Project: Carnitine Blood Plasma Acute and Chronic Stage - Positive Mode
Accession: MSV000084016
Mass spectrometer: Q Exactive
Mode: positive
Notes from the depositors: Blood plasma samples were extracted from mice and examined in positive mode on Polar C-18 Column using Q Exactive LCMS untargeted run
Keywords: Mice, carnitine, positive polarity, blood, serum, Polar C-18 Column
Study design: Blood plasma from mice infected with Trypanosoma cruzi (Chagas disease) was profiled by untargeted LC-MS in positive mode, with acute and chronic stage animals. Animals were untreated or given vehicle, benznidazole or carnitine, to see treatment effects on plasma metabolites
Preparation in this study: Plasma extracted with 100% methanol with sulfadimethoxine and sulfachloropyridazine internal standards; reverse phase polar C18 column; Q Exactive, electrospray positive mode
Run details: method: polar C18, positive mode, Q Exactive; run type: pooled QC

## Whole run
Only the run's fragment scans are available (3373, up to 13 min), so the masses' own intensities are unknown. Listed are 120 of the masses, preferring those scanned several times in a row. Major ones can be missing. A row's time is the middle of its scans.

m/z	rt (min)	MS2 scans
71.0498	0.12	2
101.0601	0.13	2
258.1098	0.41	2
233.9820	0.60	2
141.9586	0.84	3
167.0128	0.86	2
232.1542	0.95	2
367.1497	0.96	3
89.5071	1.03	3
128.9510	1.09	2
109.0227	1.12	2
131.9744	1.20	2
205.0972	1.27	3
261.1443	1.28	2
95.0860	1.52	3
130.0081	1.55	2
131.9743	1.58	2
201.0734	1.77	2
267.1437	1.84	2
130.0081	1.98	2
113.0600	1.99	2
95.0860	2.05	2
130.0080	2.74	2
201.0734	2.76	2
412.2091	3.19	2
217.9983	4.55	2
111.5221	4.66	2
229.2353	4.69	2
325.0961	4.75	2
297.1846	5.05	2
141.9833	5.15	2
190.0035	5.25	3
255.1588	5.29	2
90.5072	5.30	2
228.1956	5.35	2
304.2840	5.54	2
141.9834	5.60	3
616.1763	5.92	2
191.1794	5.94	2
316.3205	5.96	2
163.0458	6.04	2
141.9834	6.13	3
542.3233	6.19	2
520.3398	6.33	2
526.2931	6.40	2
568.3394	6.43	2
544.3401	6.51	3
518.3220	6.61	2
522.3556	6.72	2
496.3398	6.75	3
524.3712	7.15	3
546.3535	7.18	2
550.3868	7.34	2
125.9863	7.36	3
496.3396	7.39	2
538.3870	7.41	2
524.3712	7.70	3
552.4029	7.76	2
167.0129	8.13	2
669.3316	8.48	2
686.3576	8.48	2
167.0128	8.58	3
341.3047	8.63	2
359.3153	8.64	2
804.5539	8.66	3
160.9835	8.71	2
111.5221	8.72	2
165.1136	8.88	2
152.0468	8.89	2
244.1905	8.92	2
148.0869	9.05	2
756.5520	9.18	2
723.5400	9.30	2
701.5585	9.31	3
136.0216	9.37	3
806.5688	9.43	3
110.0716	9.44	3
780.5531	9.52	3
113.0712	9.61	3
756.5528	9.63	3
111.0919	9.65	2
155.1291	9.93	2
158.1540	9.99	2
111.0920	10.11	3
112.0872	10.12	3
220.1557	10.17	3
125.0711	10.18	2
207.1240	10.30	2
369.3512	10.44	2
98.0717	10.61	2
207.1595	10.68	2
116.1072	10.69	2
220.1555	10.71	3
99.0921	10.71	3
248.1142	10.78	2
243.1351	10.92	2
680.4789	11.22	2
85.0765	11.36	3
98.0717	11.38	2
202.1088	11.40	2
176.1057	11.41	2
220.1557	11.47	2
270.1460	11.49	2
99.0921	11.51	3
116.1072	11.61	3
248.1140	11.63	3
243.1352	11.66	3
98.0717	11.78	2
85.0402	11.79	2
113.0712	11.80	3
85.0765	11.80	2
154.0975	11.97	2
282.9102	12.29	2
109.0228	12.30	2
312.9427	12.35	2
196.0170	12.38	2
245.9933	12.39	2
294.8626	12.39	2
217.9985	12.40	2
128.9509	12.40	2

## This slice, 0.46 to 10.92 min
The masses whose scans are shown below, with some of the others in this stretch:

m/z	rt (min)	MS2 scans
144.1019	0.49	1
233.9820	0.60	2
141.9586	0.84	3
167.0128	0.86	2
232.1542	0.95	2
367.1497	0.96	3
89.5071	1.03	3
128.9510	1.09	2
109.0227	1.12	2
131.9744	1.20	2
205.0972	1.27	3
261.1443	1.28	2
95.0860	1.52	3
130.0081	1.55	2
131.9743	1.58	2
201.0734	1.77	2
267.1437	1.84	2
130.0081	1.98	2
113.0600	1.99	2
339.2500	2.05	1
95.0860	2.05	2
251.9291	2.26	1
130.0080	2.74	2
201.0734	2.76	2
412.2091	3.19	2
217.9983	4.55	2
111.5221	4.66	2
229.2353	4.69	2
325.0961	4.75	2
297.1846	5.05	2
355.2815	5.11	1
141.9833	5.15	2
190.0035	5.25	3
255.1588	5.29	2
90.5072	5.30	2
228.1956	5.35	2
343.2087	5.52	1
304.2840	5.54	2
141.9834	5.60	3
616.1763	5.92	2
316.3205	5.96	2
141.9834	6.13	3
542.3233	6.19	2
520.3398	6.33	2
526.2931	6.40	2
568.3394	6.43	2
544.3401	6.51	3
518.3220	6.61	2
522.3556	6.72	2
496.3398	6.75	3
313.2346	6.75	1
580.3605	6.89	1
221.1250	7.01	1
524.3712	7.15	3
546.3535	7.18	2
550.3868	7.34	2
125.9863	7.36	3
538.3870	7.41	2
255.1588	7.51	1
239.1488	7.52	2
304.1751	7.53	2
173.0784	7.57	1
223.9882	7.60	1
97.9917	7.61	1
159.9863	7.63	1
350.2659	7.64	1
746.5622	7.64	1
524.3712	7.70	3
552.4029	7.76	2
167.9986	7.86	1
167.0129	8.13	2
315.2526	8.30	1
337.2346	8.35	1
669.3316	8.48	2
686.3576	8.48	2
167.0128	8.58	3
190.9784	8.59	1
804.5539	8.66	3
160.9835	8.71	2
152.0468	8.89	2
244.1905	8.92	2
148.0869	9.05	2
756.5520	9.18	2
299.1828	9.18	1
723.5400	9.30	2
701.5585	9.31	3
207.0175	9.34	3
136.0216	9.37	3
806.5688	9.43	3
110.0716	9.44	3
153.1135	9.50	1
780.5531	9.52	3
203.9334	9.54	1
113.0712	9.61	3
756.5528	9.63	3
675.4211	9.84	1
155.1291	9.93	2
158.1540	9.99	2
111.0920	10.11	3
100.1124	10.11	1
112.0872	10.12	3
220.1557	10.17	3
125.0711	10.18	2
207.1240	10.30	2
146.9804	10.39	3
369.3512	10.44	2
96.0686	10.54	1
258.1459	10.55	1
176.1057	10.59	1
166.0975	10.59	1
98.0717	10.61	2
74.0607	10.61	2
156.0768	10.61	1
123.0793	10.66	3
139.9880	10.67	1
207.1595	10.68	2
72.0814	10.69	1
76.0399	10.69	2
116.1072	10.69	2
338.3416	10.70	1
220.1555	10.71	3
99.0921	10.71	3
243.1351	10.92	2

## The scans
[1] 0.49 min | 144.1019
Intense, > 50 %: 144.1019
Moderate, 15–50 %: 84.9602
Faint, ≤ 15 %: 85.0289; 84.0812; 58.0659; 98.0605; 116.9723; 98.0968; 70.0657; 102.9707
Composition C7H14NO2+; not identified further. Estimated probability 0.91.
Annotated peaks: 58.0659 C3H8N+ (C4H6O2 lost); 70.0657 C4H8N+ (C3H6O2 lost); 84.0812 C5H10N+ (C2H4O2 lost); 85.0289 C4H5O2+ (C3H9N lost); 98.0605 C5H8NO+ (C2H6O lost); 98.0968 C6H12N+ (CH2O2 lost); 144.1019 C7H14NO2+ precursor

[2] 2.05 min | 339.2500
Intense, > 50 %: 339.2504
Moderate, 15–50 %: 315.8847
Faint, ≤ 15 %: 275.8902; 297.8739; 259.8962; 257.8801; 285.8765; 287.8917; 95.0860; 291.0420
Fragments with one fitting formula: 95.0860 C7H11+. Formula: undetermined. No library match.

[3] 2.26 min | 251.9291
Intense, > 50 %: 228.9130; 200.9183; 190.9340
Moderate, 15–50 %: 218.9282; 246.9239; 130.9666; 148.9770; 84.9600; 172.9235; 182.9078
Reads as inorganic or metal-containing ion. Estimated probability 0.80.

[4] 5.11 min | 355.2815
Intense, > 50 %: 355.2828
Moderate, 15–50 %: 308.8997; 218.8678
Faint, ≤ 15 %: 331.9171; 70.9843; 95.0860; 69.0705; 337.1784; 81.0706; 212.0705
Fragments with one fitting formula: 95.0860 C7H11+, 81.0706 C6H9+, 69.0705 C5H9+. Formula: undetermined. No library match.

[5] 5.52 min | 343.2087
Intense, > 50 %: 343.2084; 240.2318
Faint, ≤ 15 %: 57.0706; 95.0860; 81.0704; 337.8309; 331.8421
Fragments with one fitting formula: 95.0860 C7H11+, 57.0706 C4H9+. Formula: undetermined. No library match.

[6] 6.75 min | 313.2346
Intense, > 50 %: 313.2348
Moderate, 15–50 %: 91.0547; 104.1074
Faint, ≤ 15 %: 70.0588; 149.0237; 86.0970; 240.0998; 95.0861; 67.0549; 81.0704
Fragments with one fitting formula: 104.1074 C5H14NO+, 95.0861 C7H11+, 91.0547 C7H7+, 86.0970 C5H12N+, 81.0704 C6H9+, 67.0549 C5H7+. Possible markers: 104.1074 (choline), 91.0547 (benzyl or tropylium). Formula: undetermined. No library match.

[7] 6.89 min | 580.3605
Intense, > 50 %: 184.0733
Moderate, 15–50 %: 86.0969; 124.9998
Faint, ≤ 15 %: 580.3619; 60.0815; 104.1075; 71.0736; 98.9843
C28H55NO9P+; most likely C28H54NO9P as [M+H]+. No structure assigned. Estimated probability 0.94.
Annotated peaks: 60.0815 C3H10N+; 86.0969 C5H12N+; 104.1075 C5H14NO+; 124.9998 C2H6O4P+; 184.0733 C5H15NO4P+; 580.3619 C28H55NO9P+ precursor

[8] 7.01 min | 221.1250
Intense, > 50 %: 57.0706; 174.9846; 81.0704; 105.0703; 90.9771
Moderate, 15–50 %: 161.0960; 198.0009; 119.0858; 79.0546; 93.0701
Fragments with one fitting formula: 93.0701 C7H9+, 81.0704 C6H9+, 79.0546 C6H7+, 57.0706 C4H9+. Formula: undetermined. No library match.

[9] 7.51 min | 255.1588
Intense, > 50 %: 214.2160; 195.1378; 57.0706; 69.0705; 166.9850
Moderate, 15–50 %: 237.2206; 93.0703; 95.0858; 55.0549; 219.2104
Composition C14H23O4+; not identified further. Estimated probability 0.94.
Annotated peaks: 55.0549 C4H7+; 57.0706 C4H9+; 69.0705 C5H9+; 93.0703 C7H9+; 95.0858 C7H11+; 195.1378 C12H19O2+ (C2H4O2 lost)

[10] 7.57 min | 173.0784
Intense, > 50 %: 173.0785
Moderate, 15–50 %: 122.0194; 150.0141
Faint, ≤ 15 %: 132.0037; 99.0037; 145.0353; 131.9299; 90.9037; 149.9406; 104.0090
Composition C6H14NaO4+; not identified further. Another ion of the same compound would help confirm this.

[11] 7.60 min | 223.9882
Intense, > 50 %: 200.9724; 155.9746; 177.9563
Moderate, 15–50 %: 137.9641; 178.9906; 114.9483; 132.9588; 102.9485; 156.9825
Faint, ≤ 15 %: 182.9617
Reads as inorganic or metal-containing ion. Estimated probability 0.80.

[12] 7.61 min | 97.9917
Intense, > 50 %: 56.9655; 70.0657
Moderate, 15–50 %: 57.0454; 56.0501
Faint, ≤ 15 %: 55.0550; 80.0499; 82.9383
Formula: undetermined. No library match.

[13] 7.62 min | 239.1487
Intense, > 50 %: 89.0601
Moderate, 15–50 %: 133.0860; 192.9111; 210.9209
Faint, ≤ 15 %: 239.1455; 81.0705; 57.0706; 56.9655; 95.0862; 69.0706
[M+H]+ of C10H22O6, probably pentaethylene glycol, OCCOCCOCCOCCOCCO. Estimated probability 0.88. Likely class: Organooxygen compounds.
Chance of each structure for C10H22O6 [M+H]+: pentaethylene glycol, OCCOCCOCCOCCOCCO (88%); none of these (12%)
Annotated peaks: 57.0706 C4H9+; 69.0706 C5H9+; 81.0705 C6H9+; 89.0601 C4H9O2+ (piece *CCOCCO); 95.0862 C7H11+; 133.0860 C6H13O3+ (piece *CCOCCOCCO)

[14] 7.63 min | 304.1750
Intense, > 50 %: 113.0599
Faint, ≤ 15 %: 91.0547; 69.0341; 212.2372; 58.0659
[M+NH4]+ of C14H22O6, probably C=C(C)C(=O)OCCOCCOCCOC(=O)C(=C)C. Estimated probability 0.75.
Chance of each structure for C14H22O6 [M+NH4]+: C=C(C)C(=O)OCCOCCOCCOC(=O)C(=C)C (75%); none of these (25%)
Annotated peaks: 69.0341 C4H5O+ (piece *C(=O)C(=C)C); 91.0547 C7H7+; 113.0599 C6H9O2+ (piece *CCOC(=O)C(=C)C)

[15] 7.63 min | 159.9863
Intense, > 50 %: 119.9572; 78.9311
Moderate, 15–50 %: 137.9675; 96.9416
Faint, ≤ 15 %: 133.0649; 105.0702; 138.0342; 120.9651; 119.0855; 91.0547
Reads as inorganic or metal-containing ion. This scan alone may not settle the call. Estimated probability 0.78.

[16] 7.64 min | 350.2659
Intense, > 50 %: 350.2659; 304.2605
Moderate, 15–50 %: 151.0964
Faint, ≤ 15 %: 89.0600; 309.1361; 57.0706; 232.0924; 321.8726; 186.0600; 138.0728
Precursor loses CH2O2 to 304.2605. Fragments with one fitting formula: 89.0600 C4H9O2+, 57.0706 C4H9+. Possible markers: 89.0600 (polyethylene glycol unit). Formula: undetermined. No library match.

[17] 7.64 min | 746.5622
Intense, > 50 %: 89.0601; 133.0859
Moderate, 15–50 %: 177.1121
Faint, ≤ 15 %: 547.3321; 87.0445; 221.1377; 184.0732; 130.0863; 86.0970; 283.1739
Tentative composition C37H80NO13+. Estimated probability 0.66.
Chance of each structure for C37H76O13 [M+NH4]+: CCCCCCCCCCCCCOCCOCCOCCOCCOCCOCCOCCOCCOCCOCCOCCOCCO (16%); CCCCCCCCCCCC(C)OCCOCCOCCOCCOCCOCCOCCOCCOCCOCCOCCOCCO (in silico) (6%); none of these (78%)
Annotated peaks: 87.0445 C4H7O2+; 89.0601 C4H9O2+; 133.0859 C6H13O3+; 177.1121 C8H17O4+; 547.3321 C24H51O13+

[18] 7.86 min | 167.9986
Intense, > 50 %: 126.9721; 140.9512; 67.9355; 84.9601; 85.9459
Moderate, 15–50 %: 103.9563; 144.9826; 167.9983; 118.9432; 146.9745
Reads as inorganic or metal-containing ion. Estimated probability 0.80.

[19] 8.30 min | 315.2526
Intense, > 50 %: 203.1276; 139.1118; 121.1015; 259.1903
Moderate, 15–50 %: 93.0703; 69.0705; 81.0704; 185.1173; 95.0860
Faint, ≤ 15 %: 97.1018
Dibutyl sebacate, C18H34O4, [M+H]+, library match (level 2). SMILES CCCCOC(=O)CCCCCCCCC(=O)OCCCC.
Annotated peaks: 69.0705 C5H9+; 81.0704 C6H9+; 93.0703 C7H9+; 95.0860 C7H11+; 97.1018 C7H13+; 121.1015 C9H13+; 139.1118 C9H15O+; 185.1173 C10H17O3+; 203.1276 C10H19O4+; 259.1903 C14H27O4+ (piece *OC(=O)CCCCCCCCC(=O)OCCCC)

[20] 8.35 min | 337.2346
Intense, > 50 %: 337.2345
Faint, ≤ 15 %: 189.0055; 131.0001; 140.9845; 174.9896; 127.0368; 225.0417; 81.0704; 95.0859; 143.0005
Elutes with scan 19, and together they fit one molecule, C18H34O4, as [M+H]+ there and [M+Na]+ here. That would make the ion C18H34NaO4+.

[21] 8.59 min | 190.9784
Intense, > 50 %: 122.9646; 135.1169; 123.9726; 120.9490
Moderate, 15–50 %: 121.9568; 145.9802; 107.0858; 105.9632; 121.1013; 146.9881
Reads as inorganic or metal-containing ion. Estimated probability 0.80.

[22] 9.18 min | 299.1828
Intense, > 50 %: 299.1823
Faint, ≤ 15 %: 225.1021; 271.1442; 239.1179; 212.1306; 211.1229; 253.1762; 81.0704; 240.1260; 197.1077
Fragments with one fitting formula: 81.0704 C6H9+. Formula: undetermined. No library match.

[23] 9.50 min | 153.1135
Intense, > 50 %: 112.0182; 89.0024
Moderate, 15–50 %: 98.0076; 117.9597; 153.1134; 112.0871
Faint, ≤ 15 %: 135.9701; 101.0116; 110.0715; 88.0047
Tentative composition C7H13N4+. Some main peaks are unassigned, so the spectrum may be mixed.

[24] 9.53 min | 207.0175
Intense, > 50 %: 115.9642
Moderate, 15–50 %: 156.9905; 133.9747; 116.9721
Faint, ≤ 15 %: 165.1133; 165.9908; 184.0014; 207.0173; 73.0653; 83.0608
Reads as inorganic or metal-containing ion. Estimated probability 0.80.

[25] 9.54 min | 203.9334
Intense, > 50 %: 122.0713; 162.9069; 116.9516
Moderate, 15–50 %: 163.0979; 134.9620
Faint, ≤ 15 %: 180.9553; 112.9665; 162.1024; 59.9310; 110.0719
Reads as inorganic or metal-containing ion. Estimated probability 0.80.

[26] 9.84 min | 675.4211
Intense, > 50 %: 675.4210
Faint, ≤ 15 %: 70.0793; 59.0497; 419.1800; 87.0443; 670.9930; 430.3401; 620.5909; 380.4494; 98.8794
Fragments with one fitting formula: 87.0443 C4H7O2+, 59.0497 C3H7O+. Formula: undetermined. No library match.

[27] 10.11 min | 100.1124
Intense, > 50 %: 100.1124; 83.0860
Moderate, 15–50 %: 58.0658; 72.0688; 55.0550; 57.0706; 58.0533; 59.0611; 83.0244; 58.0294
C6H14N+; most likely C6H13N as [M+H]+. No structure assigned.

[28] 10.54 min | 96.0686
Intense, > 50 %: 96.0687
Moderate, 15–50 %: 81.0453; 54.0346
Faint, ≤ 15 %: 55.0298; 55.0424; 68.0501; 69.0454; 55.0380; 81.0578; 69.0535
Fragments with one fitting formula: 81.0453 C4H5N2+, 69.0454 C3H5N2+, 68.0501 C4H6N+, 55.0298 C2H3N2+, 54.0346 C3H4N+. Formula: undetermined. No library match.

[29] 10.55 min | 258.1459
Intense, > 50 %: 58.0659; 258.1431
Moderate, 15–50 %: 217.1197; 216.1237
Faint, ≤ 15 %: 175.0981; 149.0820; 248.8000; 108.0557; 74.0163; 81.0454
Fragments with one fitting formula: 108.0557 C5H6N3+, 81.0454 C4H5N2+, 58.0659 C3H8N+. Formula candidates: C12H16N7+, score 0.48. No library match.

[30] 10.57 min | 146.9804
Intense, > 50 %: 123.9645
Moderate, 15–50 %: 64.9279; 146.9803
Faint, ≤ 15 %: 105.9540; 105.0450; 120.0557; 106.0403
Reads as magnesium adduct ion (MgC2H4N2O2Cl+). Estimated probability 0.69.

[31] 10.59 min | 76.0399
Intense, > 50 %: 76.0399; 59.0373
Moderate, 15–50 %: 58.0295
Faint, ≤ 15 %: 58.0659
Tentative composition C2H6NO2+. Estimated probability 0.67.
Chance of each structure for C2H5NO2 [M+H]+: N,N-dihydroxyethenamine, C=CN(O)O (11%); Glycine, NCC(=O)O (8%); Nitroethane, CC[N+](=O)[O-] (6%); 2-hydroxyacetamide, NC(=O)CO (5%); Acetohydroxamic acid, CC(=O)NO (4%); none of these (66%)
Annotated peaks: 58.0295 C2H4NO+ (H2O lost); 76.0399 C2H6NO2+ precursor

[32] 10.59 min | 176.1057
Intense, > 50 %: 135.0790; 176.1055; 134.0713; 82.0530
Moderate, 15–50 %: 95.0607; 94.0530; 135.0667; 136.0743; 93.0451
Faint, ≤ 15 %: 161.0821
Fragments with one fitting formula: 134.0713 C7H8N3+. Formula: undetermined. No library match.

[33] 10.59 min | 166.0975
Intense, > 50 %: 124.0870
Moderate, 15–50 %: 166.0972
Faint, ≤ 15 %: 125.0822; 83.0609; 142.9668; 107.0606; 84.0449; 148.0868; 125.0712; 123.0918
C8H12N3O+; most likely C8H11N3O as [M+H]+. No structure assigned. Estimated probability 0.87.
Chance of each structure for C8H11N3O [M+H]+: N-(2,5-dimethylpyrimidin-4-yl)acetamide, CC(=O)Nc1nc(C)ncc1C (in silico) (9%); CC(=O)Nc1cnc(C)nc1C (in silico) (4%); CC(=O)Nc1nc(C)cnc1C (in silico) (4%); none of these (83%)
Annotated peaks: 83.0609 C4H7N2+ (C4H5NO lost); 84.0449 C4H6NO+ (C4H6N2 lost); 107.0606 C6H7N2+ (C2H5NO lost); 124.0870 C6H10N3+ (C2H2O lost); 125.0712 C6H9N2O+ (C2H3N lost); 148.0868 C8H10N3+ (H2O lost); 166.0972 C8H12N3O+ precursor

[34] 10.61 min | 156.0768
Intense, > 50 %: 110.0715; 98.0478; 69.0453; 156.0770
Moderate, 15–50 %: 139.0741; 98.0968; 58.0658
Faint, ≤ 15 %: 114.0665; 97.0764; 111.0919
[M+H]+ of C6H9N3O2, probably histidine, NC(Cc1c[nH]cn1)C(=O)O. Estimated probability 0.76.
Chance of each structure for C6H9N3O2 [M+H]+: histidine, NC(Cc1c[nH]cn1)C(=O)O (76%); none of these (24%)
Annotated peaks: 58.0658 C3H8N+ (C3H2N2O2 lost); 69.0453 C3H5N2+ (C3H5NO2 lost); 97.0764 C5H9N2+ (CHNO2 lost); 110.0715 C5H8N3+ histidine immonium; 114.0665 C4H8N3O+ (C2H2O lost); 139.0741 C6H9N3O+•; 156.0770 C6H10N3O2+ precursor

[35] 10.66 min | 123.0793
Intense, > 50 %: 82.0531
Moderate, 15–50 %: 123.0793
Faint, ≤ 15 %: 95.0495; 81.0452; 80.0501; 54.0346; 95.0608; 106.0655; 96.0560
Fragments with one fitting formula: 95.0495 C6H7O+, 81.0452 C4H5N2+. Formula: undetermined. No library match.

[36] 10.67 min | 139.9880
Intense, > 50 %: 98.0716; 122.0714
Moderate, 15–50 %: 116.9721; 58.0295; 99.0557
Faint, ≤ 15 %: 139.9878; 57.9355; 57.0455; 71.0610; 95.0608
Formula: undetermined. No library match.

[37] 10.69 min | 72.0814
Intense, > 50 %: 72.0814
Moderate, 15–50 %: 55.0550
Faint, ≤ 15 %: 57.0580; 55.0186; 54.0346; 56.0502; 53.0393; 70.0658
C4H10N+; most likely C4H9N as [M+H]+. No structure assigned. Estimated probability 0.90.
Chance of each structure for C4H9N [M+H]+: Pyrrolidine, C1CCNC1 (43%); 3-Buten-1-amine, C=CCCN (8%); cyclopropyl(methanidyl)azanium, [CH2-][NH2+]C1CC1 (3%); none of these (46%)
Annotated peaks: 55.0550 C4H7+ (NH3 lost); 56.0502 C3H6N+ (CH4 lost); 72.0814 C4H10N+ precursor

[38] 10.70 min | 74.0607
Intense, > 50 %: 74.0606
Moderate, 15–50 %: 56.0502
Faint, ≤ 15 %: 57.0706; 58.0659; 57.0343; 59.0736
Tentative composition C3H8NO+. Estimated probability 0.89.
Chance of each structure for C3H7NO [M+H]+: 2-aminoprop-2-en-1-ol, C=C(N)CO (15%); N-Methylacetamide, CNC(C)=O (11%); Propanamide, CCC(N)=O (9%); 3-aminoprop-2-en-1-ol, NC=CCO (8%); Aminoacetone, CC(=O)CN (7%); none of these (50%)
Annotated peaks: 56.0502 C3H6N+ (H2O lost); 57.0343 C3H5O+ (NH3 lost); 74.0606 C3H8NO+ precursor

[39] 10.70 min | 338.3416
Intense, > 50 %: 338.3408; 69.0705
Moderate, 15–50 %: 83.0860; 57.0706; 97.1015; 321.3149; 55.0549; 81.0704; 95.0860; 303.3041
C22H44NO+; most likely C22H43NO as [M+H]+. No structure assigned. Estimated probability 0.92.
Annotated peaks: 55.0549 C4H7+; 57.0706 C4H9+; 69.0705 C5H9+; 81.0704 C6H9+; 83.0860 C6H11+; 95.0860 C7H11+; 97.1015 C7H13+; 303.3041 C22H39+ (H2O + NH3 lost); 321.3149 C22H41O+ (NH3 lost); 338.3408 C22H44NO+ precursor

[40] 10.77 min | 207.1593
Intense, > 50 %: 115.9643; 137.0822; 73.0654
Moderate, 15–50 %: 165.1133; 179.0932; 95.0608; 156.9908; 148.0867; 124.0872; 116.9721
Tentative composition C10H23O4+. The call may need more than this one scan. Some main peaks are unassigned, so the spectrum may be mixed.

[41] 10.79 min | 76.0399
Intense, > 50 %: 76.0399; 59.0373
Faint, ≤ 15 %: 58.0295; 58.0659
Tentative composition C2H6NO2+. Estimated probability 0.67.
Chance of each structure for C2H5NO2 [M+H]+: N,N-dihydroxyethenamine, C=CN(O)O (11%); Glycine, NCC(=O)O (8%); Nitroethane, CC[N+](=O)[O-] (6%); 2-hydroxyacetamide, NC(=O)CO (5%); Acetohydroxamic acid, CC(=O)NO (4%); none of these (66%)
Annotated peaks: 58.0295 C2H4NO+ (H2O lost); 76.0399 C2H6NO2+ precursor

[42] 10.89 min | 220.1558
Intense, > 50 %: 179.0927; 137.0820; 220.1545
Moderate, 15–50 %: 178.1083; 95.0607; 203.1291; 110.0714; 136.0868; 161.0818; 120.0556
Precursor loses NH3 to 203.1291, C3H6 to 178.1083, C3H9N to 161.0818. Fragments with one fitting formula: 136.0868 C7H10N3+, 120.0556 C6H6N3+, 110.0714 C5H8N3+, 95.0607 C5H7N2+. Possible markers: 110.0714 (histidine immonium). Formula: undetermined. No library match.

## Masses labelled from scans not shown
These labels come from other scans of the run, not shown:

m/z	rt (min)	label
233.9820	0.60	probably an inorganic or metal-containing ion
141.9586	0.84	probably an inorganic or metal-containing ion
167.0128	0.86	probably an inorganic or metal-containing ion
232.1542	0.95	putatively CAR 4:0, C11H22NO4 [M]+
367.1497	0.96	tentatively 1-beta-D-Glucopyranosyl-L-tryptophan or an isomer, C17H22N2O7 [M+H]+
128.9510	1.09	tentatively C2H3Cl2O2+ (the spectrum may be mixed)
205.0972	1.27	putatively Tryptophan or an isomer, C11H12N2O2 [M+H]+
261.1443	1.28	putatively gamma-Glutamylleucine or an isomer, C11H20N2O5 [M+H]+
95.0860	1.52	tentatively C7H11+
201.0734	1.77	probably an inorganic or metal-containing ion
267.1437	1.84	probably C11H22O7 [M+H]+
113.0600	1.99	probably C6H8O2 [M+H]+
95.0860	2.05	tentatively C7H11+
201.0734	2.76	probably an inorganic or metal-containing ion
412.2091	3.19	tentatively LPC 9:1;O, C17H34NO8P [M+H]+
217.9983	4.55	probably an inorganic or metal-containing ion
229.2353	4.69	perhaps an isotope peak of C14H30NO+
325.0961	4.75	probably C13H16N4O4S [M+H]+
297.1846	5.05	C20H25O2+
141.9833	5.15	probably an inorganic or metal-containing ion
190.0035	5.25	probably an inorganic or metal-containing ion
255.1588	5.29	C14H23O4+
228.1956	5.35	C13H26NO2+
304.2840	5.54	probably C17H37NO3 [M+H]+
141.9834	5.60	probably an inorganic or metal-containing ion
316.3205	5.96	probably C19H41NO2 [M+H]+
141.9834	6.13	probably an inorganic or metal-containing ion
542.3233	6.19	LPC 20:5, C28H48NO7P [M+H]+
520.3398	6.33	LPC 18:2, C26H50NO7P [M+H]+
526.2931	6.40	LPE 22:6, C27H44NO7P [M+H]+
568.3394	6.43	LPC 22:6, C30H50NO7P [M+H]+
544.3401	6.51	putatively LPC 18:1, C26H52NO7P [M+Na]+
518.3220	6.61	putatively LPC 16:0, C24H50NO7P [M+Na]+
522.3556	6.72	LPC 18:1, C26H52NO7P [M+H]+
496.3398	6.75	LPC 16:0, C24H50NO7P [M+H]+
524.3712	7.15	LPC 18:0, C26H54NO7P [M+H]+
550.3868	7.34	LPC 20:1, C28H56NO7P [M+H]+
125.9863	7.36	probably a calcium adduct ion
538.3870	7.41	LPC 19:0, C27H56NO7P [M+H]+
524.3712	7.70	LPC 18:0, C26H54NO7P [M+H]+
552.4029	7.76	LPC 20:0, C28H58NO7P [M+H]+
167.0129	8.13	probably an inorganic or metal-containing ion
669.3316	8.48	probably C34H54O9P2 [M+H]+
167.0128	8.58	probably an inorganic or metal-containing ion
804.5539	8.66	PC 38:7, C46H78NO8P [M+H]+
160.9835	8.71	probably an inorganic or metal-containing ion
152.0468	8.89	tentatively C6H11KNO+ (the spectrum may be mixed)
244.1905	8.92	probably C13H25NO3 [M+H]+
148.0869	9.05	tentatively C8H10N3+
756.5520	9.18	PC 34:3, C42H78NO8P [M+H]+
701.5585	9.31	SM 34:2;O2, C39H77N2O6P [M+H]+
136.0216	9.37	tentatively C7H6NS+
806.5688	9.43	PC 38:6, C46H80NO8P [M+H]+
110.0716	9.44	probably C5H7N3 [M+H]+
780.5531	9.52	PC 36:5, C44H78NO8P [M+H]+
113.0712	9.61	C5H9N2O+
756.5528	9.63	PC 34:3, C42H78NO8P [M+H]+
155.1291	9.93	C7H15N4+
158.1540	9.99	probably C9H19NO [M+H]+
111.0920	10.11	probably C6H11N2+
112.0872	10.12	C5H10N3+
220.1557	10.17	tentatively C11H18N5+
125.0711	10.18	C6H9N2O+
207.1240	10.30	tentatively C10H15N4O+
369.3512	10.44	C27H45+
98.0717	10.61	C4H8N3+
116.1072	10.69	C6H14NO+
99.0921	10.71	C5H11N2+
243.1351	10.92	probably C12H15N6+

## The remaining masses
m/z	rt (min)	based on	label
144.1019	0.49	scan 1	C7H14NO2+
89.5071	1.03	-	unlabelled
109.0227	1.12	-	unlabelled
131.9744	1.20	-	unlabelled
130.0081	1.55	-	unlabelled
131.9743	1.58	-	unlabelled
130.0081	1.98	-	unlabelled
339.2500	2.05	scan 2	unlabelled
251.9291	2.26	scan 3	probably an inorganic or metal-containing ion
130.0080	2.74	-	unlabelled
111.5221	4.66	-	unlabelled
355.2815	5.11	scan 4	unlabelled
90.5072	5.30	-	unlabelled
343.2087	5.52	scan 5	unlabelled
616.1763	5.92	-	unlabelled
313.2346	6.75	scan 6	unlabelled
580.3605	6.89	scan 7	probably C28H54NO9P [M+H]+
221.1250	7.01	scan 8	unlabelled
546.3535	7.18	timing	probably [M+Na]+ of the molecule that gives 524.3712 (LPC 18:0)
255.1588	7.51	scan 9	C14H23O4+
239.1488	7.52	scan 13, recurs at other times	likely pentaethylene glycol, C10H22O6 [M+H]+, usually a lab contaminant (perhaps background, or a peak's tail)
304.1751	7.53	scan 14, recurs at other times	likely C=C(C)C(=O)OCCOCCOCCOC(=O)C(=C)C, C14H22O6 [M+NH4]+, usually a lab contaminant (perhaps background, or a peak's tail)
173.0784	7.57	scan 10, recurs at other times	probably C6H14NaO4+ (perhaps background, or a peak's tail)
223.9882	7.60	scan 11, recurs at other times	probably an inorganic or metal-containing ion (perhaps background, or a peak's tail)
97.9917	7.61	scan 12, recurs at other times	unlabelled (perhaps background, or a peak's tail)
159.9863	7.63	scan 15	probably an inorganic or metal-containing ion
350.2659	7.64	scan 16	unlabelled
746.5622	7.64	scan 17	tentatively C37H80NO13+
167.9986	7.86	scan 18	probably an inorganic or metal-containing ion
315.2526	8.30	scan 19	putatively Dibutyl sebacate, C18H34O4 [M+H]+, usually a lab contaminant
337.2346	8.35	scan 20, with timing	probably [M+Na]+ of the molecule that gives 315.2526 (putatively Dibutyl sebacate), usually a lab contaminant
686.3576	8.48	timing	probably [M+NH4]+ of the molecule that gives 669.3316 (C34H54O9P2)
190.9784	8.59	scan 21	probably an inorganic or metal-containing ion
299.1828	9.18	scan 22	unlabelled
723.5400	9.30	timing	probably [M+Na]+ of the molecule that gives 701.5585 (SM 34:2;O2)
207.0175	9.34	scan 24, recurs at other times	probably an inorganic or metal-containing ion (perhaps background, or a peak's tail)
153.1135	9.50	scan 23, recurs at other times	tentatively C7H13N4+ (the spectrum may be mixed) (perhaps background, or a peak's tail)
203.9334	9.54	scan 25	probably an inorganic or metal-containing ion
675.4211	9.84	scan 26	unlabelled
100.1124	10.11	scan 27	probably C6H13N [M+H]+
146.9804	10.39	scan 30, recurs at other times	probably a magnesium adduct ion (perhaps background, or a peak's tail)
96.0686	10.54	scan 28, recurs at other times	unlabelled (perhaps background, or a peak's tail)
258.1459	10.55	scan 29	unlabelled
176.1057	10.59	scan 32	unlabelled
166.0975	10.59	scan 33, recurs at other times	probably C8H11N3O [M+H]+ (perhaps background, or a peak's tail)
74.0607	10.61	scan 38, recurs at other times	tentatively C3H8NO+ (perhaps background, or a peak's tail)
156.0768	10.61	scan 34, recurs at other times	likely histidine, C6H9N3O2 [M+H]+ (perhaps background, or a peak's tail)
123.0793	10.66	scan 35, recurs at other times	unlabelled (perhaps background, or a peak's tail)
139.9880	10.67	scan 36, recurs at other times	unlabelled (perhaps background, or a peak's tail)
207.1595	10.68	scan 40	tentatively C10H23O4+ (the spectrum may be mixed)
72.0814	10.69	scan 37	probably C4H9N [M+H]+
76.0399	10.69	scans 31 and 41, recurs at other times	tentatively C2H6NO2+ (perhaps background, or a peak's tail)
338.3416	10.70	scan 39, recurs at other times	probably C22H43NO [M+H]+ (perhaps background, or a peak's tail)
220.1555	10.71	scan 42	unlabelled

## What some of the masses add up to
- At 7.15 min, 2 masses probably come from one molecule, LPC 18:0 (C26H54NO7P): 524.3712 [M+H]+ and 546.3535 [M+Na]+.
- At 8.30 min, 2 masses probably come from one molecule, putatively Dibutyl sebacate (C18H34O4), usually a lab contaminant: 315.2526 [M+H]+ and 337.2346 [M+Na]+.
- At 8.48 min, 2 masses probably come from one molecule, C34H54O9P2: 669.3316 [M+H]+ and 686.3576 [M+NH4]+.
- At 9.31 min, 2 masses probably come from one molecule, SM 34:2;O2 (C39H77N2O6P): 701.5585 [M+H]+ and 723.5400 [M+Na]+.